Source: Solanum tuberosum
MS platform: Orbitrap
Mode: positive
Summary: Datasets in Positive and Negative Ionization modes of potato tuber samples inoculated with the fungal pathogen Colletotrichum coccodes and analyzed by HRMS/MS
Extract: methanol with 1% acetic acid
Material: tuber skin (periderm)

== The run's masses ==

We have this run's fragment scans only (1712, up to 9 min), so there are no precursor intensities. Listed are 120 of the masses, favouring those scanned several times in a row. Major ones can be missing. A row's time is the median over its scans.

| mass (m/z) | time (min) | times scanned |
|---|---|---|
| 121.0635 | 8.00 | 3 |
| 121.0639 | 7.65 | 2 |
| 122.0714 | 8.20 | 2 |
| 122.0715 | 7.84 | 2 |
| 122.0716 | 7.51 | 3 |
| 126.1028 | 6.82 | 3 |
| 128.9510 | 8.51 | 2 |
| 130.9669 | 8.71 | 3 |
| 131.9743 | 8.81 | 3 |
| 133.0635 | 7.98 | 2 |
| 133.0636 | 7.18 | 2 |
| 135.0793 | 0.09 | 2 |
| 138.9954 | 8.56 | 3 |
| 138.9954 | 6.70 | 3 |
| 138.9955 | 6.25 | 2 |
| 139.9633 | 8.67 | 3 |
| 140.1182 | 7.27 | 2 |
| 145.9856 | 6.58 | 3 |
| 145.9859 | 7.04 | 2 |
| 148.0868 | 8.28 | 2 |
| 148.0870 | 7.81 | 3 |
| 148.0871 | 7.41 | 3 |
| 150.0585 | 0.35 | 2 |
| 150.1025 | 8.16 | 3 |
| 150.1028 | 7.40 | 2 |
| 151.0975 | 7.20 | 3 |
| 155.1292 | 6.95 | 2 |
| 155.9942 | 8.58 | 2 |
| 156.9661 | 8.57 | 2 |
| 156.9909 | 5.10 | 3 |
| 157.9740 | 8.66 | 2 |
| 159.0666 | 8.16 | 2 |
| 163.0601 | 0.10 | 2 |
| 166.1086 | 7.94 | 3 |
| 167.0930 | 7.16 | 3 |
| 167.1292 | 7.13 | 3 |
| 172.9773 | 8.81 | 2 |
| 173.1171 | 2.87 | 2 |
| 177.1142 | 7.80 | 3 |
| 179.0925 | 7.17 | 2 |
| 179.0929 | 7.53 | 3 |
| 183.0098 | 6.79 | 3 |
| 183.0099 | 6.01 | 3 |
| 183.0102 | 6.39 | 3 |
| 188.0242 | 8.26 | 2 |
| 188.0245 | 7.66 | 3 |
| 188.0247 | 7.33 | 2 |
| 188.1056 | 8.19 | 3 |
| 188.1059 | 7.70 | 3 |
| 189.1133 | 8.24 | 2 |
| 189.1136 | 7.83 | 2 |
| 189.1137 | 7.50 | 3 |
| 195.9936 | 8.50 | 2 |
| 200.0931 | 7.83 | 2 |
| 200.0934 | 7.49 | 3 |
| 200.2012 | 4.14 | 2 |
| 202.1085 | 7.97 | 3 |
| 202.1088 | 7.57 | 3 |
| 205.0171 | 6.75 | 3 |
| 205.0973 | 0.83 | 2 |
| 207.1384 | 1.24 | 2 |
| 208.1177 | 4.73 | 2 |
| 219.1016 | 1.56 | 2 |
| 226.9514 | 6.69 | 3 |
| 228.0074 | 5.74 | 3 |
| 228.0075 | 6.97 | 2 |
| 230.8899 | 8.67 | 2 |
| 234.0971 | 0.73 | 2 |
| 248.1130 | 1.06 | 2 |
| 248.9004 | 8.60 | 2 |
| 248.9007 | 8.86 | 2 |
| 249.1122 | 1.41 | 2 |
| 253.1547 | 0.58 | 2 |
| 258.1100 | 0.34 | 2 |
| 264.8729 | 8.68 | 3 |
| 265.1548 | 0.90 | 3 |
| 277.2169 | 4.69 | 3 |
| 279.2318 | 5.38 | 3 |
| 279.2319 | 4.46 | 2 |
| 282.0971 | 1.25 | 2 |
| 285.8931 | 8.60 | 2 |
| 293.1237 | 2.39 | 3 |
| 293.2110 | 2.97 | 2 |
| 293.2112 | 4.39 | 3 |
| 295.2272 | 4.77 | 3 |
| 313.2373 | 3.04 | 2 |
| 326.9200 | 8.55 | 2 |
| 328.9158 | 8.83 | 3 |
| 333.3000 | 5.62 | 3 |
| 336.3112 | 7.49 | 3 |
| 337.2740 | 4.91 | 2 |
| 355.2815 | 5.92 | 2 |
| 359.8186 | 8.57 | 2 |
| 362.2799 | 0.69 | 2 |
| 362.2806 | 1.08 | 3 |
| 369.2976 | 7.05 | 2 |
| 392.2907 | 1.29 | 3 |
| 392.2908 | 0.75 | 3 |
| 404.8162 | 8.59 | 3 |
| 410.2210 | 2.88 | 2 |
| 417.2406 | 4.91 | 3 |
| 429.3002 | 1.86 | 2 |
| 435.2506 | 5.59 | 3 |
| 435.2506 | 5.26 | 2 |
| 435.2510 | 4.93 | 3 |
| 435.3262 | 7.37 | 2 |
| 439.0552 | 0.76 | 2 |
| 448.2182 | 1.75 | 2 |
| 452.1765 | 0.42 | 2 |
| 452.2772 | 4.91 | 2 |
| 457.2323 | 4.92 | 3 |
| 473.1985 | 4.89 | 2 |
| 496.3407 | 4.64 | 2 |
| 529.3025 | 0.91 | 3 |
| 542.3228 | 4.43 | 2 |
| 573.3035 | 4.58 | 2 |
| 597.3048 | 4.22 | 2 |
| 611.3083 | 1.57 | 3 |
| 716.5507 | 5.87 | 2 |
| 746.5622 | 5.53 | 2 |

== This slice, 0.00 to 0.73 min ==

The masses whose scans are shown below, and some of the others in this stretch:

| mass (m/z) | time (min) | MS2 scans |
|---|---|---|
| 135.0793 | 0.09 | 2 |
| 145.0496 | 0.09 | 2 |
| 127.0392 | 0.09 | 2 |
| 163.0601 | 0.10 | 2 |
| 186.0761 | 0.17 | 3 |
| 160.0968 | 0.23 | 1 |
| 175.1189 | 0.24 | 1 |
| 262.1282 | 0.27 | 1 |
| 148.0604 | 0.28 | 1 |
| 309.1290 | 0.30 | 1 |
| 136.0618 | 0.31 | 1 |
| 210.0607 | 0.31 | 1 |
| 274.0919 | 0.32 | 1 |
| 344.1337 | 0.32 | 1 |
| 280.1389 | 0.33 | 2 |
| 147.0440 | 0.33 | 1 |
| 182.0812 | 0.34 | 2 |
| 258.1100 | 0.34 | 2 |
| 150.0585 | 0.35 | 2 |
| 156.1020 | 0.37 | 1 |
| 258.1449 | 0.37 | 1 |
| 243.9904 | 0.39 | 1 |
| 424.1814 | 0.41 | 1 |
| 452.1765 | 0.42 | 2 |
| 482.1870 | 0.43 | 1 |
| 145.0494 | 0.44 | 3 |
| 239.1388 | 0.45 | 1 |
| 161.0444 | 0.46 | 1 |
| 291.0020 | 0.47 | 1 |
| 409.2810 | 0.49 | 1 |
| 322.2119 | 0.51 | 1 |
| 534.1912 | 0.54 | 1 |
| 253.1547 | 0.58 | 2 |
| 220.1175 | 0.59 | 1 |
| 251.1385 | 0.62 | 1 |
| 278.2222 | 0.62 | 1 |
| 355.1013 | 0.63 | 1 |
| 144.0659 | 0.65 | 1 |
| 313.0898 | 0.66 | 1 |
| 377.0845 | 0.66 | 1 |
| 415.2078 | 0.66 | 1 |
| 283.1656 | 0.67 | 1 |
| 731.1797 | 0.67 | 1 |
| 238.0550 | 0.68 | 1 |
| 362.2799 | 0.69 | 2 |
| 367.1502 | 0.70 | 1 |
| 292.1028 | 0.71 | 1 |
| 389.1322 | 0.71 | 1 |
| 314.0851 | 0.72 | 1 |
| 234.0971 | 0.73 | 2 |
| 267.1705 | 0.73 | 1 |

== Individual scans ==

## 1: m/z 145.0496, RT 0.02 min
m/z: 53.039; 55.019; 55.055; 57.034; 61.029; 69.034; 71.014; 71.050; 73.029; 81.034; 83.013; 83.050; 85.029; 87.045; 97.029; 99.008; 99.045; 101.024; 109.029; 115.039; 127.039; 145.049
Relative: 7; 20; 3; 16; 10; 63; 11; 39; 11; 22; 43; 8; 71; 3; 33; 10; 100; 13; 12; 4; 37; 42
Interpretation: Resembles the [M+H-H2O]+ spectrum of Monomethyl glutaric acid (COC(=O)CCCC(=O)O, m/z 129.0546); the precursor differs by +O. Ion formula C6H9O4+. Suggests an extra oxygen (hydroxylated or oxidized form). Treat the relationship as a lead only.
Peak formulas, by exact mass: 145.049 C6H9O4+ (precursor); 127.039 C6H7O3+; 115.039 C5H7O3+; 101.024 C4H5O3+; 99.045 C5H7O2+; 97.029 C5H5O2+; 87.045 C4H7O2+; 85.029 C4H5O2+; 83.050 C5H7O+; 81.034 C5H5O+; 73.029 C3H5O2+; 71.050 C4H7O+; 71.014 C3H3O2+; 69.034 C4H5O+; 61.029 C2H5O2+; 57.034 C3H5O+; 55.055 C4H7+; 55.019 C3H3O+; 53.039 C4H5+

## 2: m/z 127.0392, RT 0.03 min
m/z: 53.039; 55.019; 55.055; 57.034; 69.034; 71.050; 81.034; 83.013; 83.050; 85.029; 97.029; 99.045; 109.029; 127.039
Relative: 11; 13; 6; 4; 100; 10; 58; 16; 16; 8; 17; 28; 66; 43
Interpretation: The ion is C6H7O3+. Confidence 1.00.
Peak formulas, by exact mass: 127.039 C6H7O3+ (precursor); 109.029 C6H5O2+; 99.045 C5H7O2+; 97.029 C5H5O2+; 85.029 C4H5O2+; 83.050 C5H7O+; 83.013 C4H3O2+; 81.034 C5H5O+; 71.050 C4H7O+; 69.034 C4H5O+; 55.055 C4H7+; 55.019 C3H3O+; 53.039 C4H5+

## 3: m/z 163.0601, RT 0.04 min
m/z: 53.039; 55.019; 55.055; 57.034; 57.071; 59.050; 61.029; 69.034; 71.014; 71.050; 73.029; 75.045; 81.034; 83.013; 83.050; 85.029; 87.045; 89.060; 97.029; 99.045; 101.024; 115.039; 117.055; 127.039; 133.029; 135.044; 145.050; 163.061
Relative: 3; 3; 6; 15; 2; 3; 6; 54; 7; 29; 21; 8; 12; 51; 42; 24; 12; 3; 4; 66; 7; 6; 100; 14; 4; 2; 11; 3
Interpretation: Level 3: related to the [M+H-H2O]+ ion of Mannitol, OCC(O)C(O)C(O)C(O)CO, with -H2 (-2.0157 Da). Ion formula C6H11O5+. The formula is firmer than the structure.
Peak formulas, by exact mass: 163.061 C6H11O5+ (precursor); 145.050 C6H9O4+; 127.039 C6H7O3+; 117.055 C5H9O3+; 115.039 C5H7O3+; 101.024 C4H5O3+; 99.045 C5H7O2+; 97.029 C5H5O2+; 87.045 C4H7O2+; 85.029 C4H5O2+; 83.050 C5H7O+; 83.013 C4H3O2+; 81.034 C5H5O+; 75.045 C3H7O2+; 73.029 C3H5O2+; 71.050 C4H7O+; 71.014 C3H3O2+; 69.034 C4H5O+; 61.029 C2H5O2+; 59.050 C3H7O+; 57.034 C3H5O+; 55.019 C3H3O+

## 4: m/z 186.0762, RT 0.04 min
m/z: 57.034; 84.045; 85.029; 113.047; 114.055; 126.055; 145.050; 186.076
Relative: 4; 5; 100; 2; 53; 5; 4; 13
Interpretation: The ion is C8H12NO4+. Confidence 0.99.
Peak formulas, by exact mass: 186.076 C8H12NO4+ (precursor); 126.055 C6H8NO2+; 114.055 C5H8NO2+; 85.029 C4H5O2+; 84.045 C4H6NO+

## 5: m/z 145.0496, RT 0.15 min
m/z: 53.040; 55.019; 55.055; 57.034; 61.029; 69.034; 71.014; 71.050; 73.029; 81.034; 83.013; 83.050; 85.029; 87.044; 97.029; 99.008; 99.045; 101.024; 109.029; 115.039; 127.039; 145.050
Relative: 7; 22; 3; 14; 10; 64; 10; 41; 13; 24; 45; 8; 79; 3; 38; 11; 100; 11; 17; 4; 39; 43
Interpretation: Level 3: related to the [M+H-H2O]+ ion of Monomethyl glutaric acid, COC(=O)CCCC(=O)O, with +O (+15.9949 Da). Ion formula C6H9O4+. Probably an extra oxygen (hydroxylated or oxidized form); the site is not known. The formula is firmer than the structure.
Peak formulas, by exact mass: 145.050 C6H9O4+ (precursor); 127.039 C6H7O3+; 115.039 C5H7O3+; 101.024 C4H5O3+; 99.045 C5H7O2+; 97.029 C5H5O2+; 87.044 C4H7O2+; 85.029 C4H5O2+; 83.050 C5H7O+; 81.034 C5H5O+; 73.029 C3H5O2+; 71.050 C4H7O+; 71.014 C3H3O2+; 69.034 C4H5O+; 61.029 C2H5O2+; 57.034 C3H5O+; 55.055 C4H7+; 55.019 C3H3O+; 53.040 C4H5+

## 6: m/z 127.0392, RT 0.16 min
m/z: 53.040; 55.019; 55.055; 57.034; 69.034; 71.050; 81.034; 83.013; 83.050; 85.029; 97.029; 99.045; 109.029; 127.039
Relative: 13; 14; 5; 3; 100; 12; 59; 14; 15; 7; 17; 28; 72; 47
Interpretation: The ion is C6H7O3+. Confidence 1.00.
Peak formulas, by exact mass: 127.039 C6H7O3+ (precursor); 109.029 C6H5O2+; 99.045 C5H7O2+; 97.029 C5H5O2+; 85.029 C4H5O2+; 83.050 C5H7O+; 83.013 C4H3O2+; 81.034 C5H5O+; 71.050 C4H7O+; 69.034 C4H5O+; 55.055 C4H7+; 55.019 C3H3O+; 53.040 C4H5+

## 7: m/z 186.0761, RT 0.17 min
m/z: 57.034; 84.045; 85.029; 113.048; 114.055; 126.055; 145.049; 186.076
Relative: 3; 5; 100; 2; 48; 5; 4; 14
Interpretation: The ion is C8H12NO4+. Confidence 0.99.
Peak formulas, by exact mass: 186.076 C8H12NO4+ (precursor); 126.055 C6H8NO2+; 114.055 C5H8NO2+; 85.029 C4H5O2+; 84.045 C4H6NO+

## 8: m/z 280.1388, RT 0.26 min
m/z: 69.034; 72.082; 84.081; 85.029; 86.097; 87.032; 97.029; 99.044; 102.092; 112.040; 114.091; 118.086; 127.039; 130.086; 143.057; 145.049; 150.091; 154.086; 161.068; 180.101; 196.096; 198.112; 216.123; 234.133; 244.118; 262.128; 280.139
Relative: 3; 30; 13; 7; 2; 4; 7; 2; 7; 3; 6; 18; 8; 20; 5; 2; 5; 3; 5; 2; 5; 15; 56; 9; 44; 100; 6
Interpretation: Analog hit: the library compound | CC(C)(C)C(N)C(=O)OCC(=O)C(O)C(O)C(O)CO | [M+H]+ | delta -14.0157 | -CH2. Formula C11H21NO7, [M+H]+. Likely change: one CH2 fewer (demethylated form or lower homolog). The formula is firmer than the structure.
Peak formulas, by exact mass: 280.139 C11H22NO7+ (precursor); 262.128 C11H20NO6+; 244.118 C11H18NO5+; 234.133 C10H20NO5+; 216.123 C10H18NO4+; 198.112 C10H16NO3+; 196.096 C10H14NO3+; 154.086 C8H12NO2+; 150.091 C9H12NO+; 130.086 C6H12NO2+; 118.086 C5H12NO2+; 114.091 C6H12NO+; 102.092 C5H12NO+; 97.029 C5H5O2+; 86.097 C5H12N+; 85.029 C4H5O2+; 84.081 C5H10N+; 72.082 C4H10N+

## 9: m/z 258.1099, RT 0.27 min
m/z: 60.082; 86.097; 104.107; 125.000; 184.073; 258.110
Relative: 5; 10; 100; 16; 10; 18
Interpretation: [M]+, C8H21NO6P, C[N+](C)(C)CCOP(=O)(O)OCC(O)CO, Glycero-3-phosphocholine [level 2].
Peak formulas, by exact mass: 258.110 C8H21NO6P+ (precursor); 184.073 C5H15NO4P+; 125.000 C2H6O4P+; 104.107 C5H14NO+; 86.097 C5H12N+; 60.082 C3H10N+

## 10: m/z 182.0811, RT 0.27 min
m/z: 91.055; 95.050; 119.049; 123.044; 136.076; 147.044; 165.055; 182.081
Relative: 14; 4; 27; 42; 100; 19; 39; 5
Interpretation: The ion is C9H12NO3+. Confidence 1.00.
Peak formulas, by exact mass: 182.081 C9H12NO3+ (precursor); 165.055 C9H9O3+; 147.044 C9H7O2+; 136.076 C8H10NO+; 123.044 C7H7O2+; 119.049 C8H7O+; 95.050 C6H7O+; 91.055 C7H7+

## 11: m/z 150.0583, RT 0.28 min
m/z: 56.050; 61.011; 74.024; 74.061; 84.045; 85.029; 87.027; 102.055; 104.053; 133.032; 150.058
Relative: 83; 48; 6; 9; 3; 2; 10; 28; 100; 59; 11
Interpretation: Level 2: Methionine | C5H11NO2S | [M+H]+ | CSCCC(N)C(=O)O.
Peak formulas, by exact mass: 150.058 C5H12NO2S+ (precursor); 133.032 C5H9O2S+; 104.053 C4H10NS+; 102.055 C4H8NO2+; 87.027 C4H7S+; 85.029 C4H5O2+; 84.045 C4H6NO+; 74.061 C3H8NO+; 74.024 C2H4NO2+; 61.011 C2H5S+; 56.050 C3H6N+

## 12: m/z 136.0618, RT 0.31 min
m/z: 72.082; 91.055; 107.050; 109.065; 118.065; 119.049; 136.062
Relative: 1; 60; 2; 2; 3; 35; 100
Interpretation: The ion is C5H6N5+.

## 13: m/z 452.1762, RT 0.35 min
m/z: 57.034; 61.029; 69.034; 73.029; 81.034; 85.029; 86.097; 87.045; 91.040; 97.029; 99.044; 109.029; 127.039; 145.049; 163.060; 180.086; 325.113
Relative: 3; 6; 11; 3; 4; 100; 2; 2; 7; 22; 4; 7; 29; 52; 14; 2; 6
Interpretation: C18H30NO12+; most likely C18H26O12 as [M+NH4]+. No structure assigned. Confidence 0.99. Likely class: Organooxygen compounds.
Possible structures for C18H26O12 [M+NH4]+ (probability): OCC1OC(OCC2OC(Oc3ccc(O)cc3)C(O)C(O)C2O)C(O)C(O)C1O: 0.07; OCC1OC(OC2C(Oc3ccc(O)cc3)OC(CO)C(O)C2O)C(O)C(O)C1O: 0.05; not listed: 0.88
Peak formulas, by exact mass: 325.113 C12H21O10+; 163.060 C6H11O5+; 145.049 C6H9O4+; 127.039 C6H7O3+; 109.029 C6H5O2+; 99.044 C5H7O2+; 97.029 C5H5O2+; 91.040 C3H7O3+; 85.029 C4H5O2+; 81.034 C5H5O+; 69.034 C4H5O+; 61.029 C2H5O2+

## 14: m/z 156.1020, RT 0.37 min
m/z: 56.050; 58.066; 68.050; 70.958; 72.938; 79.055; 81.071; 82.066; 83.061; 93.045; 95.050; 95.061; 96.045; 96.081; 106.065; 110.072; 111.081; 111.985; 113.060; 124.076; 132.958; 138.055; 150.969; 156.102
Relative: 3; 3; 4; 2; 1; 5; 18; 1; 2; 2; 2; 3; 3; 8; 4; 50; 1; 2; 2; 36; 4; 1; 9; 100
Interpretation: The ion is C8H14NO2+. A better scan would help confirm this. Confidence 0.97.
Possible structures for C8H13NO2 [M+H]+ (probability): methyl 7-azabicyclo[2.2.1]heptane-2-carboxylate, COC(=O)C1CC2CCC1N2: 0.05; Pyrrolam B, COC12CCCN1C(=O)CC2: 0.03; methyl 2,3,4,7-tetrahydro-1H-azepine-5-carboxylate, COC(=O)C1=CCNCCC1: 0.03; not listed: 0.89
Peak formulas, by exact mass: 156.102 C8H14NO2+ (precursor); 124.076 C7H10NO+; 113.060 C6H9O2+; 106.065 C7H8N+; 96.081 C6H10N+; 96.045 C5H6NO+; 81.071 C6H9+; 79.055 C6H7+; 68.050 C4H6N+; 58.066 C3H8N+; 56.050 C3H6N+

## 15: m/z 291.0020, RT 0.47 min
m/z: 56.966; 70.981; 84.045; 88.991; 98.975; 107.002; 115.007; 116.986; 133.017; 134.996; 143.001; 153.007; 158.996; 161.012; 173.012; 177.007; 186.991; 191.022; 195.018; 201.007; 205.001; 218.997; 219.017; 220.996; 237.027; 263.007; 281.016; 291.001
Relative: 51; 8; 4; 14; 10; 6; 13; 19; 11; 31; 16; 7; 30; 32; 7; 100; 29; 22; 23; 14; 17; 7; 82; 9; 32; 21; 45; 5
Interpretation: Probably not a sample metabolite as such: calcium adduct ion, CaC8H11O9+. Confidence 0.91.

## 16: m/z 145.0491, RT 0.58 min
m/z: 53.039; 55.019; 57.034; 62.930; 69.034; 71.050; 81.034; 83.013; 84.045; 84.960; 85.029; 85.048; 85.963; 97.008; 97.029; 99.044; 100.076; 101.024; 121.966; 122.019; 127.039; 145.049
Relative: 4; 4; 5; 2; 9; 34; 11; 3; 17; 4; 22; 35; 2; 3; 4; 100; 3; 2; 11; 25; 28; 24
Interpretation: The ion is C6H9O4+. Confidence 1.00.
Peak formulas, by exact mass: 145.049 C6H9O4+ (precursor); 127.039 C6H7O3+; 99.044 C5H7O2+; 97.029 C5H5O2+; 85.029 C4H5O2+; 81.034 C5H5O+; 71.050 C4H7O+; 69.034 C4H5O+; 57.034 C3H5O+; 55.019 C3H3O+; 53.039 C4H5+

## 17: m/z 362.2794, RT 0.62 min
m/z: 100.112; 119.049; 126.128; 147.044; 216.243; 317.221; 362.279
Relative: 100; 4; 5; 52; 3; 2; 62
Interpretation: C21H36N3O2+; most likely C21H35N3O2 as [M+H]+. No structure assigned. Confidence 0.95.
Possible structures for C21H35N3O2 [M+H]+ (probability): CN(C)CCCCN(CCCCN(C)C)C(=O)C=Cc1ccc(O)cc1 (in silico): 0.23; not listed: 0.77
Peak formulas, by exact mass: 362.279 C21H36N3O2+ (precursor); 147.044 C9H7O2+; 126.128 C8H16N+; 100.112 C6H14N+

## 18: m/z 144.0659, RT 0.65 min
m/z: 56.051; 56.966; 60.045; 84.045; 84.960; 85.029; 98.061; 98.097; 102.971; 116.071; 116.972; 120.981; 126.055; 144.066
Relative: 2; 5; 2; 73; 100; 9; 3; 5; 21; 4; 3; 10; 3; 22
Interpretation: The ion is C6H10NO3+. A better scan would help confirm this. Some main peaks are unassigned, so the spectrum may be mixed.

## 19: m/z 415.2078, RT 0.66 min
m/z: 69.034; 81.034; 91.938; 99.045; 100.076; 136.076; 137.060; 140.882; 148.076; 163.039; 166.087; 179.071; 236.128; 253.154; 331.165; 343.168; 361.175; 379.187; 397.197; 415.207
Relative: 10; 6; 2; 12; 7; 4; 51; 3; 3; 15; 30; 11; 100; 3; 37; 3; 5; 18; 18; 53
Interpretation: Precursor loses H2O to 397.197, 2 H2O to 379.187. Ranked ion formulas (unconfirmed): C19H31N2O8+ 0.77. The first would be C19H30N2O8 as [M+H]+. Assuming C19H31N2O8+: fragment formulas: 397.197 C19H29N2O7+, 379.187 C19H27N2O6+, 361.175 C19H25N2O5+, 331.165 C18H23N2O4+, 236.128 C13H18NO3+, 179.071 C10H11O3+, 166.087 C9H12NO2+, 163.039 C9H7O3+, 137.060 C8H9O2+, 136.076 C8H10NO+, 100.076 C5H10NO+, 99.045 C5H7O2+, 81.034 C5H5O+, 69.034 C4H5O+. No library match.

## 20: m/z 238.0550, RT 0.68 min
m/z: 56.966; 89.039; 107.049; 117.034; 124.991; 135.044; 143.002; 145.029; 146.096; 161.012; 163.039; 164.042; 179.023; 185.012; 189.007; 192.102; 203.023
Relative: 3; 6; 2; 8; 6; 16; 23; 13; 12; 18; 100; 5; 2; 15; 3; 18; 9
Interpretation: Probably not a sample metabolite as such: calcium adduct ion, CaC7H18O4S+. Confidence 0.61.

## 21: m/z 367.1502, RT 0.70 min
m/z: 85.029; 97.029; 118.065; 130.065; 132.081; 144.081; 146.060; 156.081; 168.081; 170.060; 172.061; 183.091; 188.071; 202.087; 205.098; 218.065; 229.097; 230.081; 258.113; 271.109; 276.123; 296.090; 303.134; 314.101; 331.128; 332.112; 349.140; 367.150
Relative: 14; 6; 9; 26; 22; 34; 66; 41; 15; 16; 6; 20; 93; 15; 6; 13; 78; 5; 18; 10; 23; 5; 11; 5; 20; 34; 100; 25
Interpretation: Likely 1-beta-D-Glucopyranosyl-L-tryptophan, NC(Cc1cn(C2OC(CO)C(O)C(O)C2O)c2ccccc12)C(=O)O or a close isomer (C17H22N2O7, [M+H]+). Confidence 0.85.
Peak formulas, by exact mass: 367.150 C17H23N2O7+ (precursor); 349.140 C17H21N2O6+; 332.112 C17H18NO6+; 331.128 C17H19N2O5+; 303.134 C16H19N2O4+; 276.123 C15H18NO4+; 271.109 C15H15N2O3+; 258.113 C15H16NO3+; 230.081 C13H12NO3+; 229.097 C13H13N2O2+; 205.098 C11H13N2O2+; 202.087 C12H12NO2+; 188.071 C11H10NO2+; 183.091 C12H11N2+; 172.061 C7H10NO4+; 170.060 C11H8NO+; 168.081 C12H10N+; 156.081 C11H10N+; 146.060 C9H8NO+; 144.081 C10H10N+; 132.081 C9H10N+; 130.065 C9H8N+; 118.065 C8H8N+; 97.029 C5H5O2+; 85.029 C4H5O2+

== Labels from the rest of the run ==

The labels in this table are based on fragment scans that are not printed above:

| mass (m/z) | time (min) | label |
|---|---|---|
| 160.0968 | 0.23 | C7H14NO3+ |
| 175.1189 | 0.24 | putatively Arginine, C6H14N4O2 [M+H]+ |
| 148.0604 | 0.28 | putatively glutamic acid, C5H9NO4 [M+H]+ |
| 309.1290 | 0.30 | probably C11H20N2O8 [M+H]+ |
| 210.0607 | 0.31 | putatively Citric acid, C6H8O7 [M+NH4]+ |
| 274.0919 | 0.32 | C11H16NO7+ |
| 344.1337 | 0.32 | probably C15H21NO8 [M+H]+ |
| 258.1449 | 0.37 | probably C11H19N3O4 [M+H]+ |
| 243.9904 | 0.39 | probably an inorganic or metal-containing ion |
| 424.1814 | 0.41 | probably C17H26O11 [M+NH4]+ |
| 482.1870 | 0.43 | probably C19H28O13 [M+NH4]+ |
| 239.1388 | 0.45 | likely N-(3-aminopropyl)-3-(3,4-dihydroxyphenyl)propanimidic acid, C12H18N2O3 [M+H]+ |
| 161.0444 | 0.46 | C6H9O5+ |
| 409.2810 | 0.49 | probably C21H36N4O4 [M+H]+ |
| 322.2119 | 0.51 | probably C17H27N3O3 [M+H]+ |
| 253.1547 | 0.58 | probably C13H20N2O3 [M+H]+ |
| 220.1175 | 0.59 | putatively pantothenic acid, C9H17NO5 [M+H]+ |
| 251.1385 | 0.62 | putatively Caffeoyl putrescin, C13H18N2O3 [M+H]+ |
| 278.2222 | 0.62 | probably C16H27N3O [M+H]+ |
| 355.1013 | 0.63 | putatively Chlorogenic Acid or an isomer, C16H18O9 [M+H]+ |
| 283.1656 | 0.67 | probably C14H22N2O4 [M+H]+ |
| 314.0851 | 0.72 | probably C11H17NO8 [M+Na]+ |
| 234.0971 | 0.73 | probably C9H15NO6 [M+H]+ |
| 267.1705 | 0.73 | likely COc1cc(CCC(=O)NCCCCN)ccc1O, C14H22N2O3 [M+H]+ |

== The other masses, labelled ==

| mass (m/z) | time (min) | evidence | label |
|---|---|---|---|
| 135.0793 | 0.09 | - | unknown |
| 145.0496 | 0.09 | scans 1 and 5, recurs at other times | C6H9O4+ (perhaps background, or a peak's tail) |
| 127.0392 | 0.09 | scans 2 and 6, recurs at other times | C6H7O3+ (perhaps background, or a peak's tail) |
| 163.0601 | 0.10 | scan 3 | C6H11O5+ |
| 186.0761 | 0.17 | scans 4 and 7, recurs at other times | C8H12NO4+ (perhaps background, or a peak's tail) |
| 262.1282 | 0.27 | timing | probably [M+H-H2O]+ of the molecule that gives 280.1389 (C11H21NO7) |
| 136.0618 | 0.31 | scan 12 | probably C5H6N5+ |
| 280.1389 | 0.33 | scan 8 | probably C11H21NO7 [M+H]+ |
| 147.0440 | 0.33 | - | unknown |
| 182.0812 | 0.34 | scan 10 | C9H12NO3+ |
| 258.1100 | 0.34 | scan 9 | putatively Glycero-3-phosphocholine, C8H21NO6P [M]+ |
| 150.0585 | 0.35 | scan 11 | putatively Methionine, C5H11NO2S [M+H]+ |
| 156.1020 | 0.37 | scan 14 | probably C8H14NO2+ |
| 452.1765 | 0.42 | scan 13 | probably C18H26O12 [M+NH4]+ |
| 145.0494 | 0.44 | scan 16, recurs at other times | C6H9O4+ (perhaps background, or a peak's tail) |
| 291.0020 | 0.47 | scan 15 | probably a calcium adduct ion |
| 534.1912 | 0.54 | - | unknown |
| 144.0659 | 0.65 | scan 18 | probably C6H10NO3+ (the spectrum may be mixed) |
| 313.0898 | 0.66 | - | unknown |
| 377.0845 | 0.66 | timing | probably [M+Na]+ of the molecule that gives 355.1013 (putatively Chlorogenic Acid or an isomer) |
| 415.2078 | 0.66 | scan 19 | unknown |
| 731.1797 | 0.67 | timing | probably [2M+Na]+ of the molecule that gives 355.1013 (putatively Chlorogenic Acid or an isomer) |
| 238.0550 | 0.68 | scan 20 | probably a calcium adduct ion |
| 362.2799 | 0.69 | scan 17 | probably C21H35N3O2 [M+H]+ |
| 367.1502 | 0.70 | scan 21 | likely 1-beta-D-Glucopyranosyl-L-tryptophan or an isomer, C17H22N2O7 [M+H]+ |
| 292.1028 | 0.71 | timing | probably [M+H]+ of the molecule that gives 314.0851 (C11H17NO8) |
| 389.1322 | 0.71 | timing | probably [M+Na]+ of the molecule that gives 367.1502 (likely 1-beta-D-Glucopyranosyl-L-tryptophan or an isomer) |

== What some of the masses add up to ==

- At 0.33 min, 2 masses probably come from one molecule, C11H21NO7: 280.1389 [M+H]+ and 262.1282 [M+H-H2O]+.
- At 0.63 min, 3 masses probably come from one molecule, putatively Chlorogenic Acid or an isomer (C16H18O9): 355.1013 [M+H]+, 377.0845 [M+Na]+ and 731.1797 [2M+Na]+.
- At 0.70 min, 2 masses probably come from one molecule, likely 1-beta-D-Glucopyranosyl-L-tryptophan or an isomer (C17H22N2O7): 367.1502 [M+H]+ and 389.1322 [M+Na]+.
- At 0.72 min, 2 masses probably come from one molecule, C11H17NO8: 314.0851 [M+Na]+ and 292.1028 [M+H]+.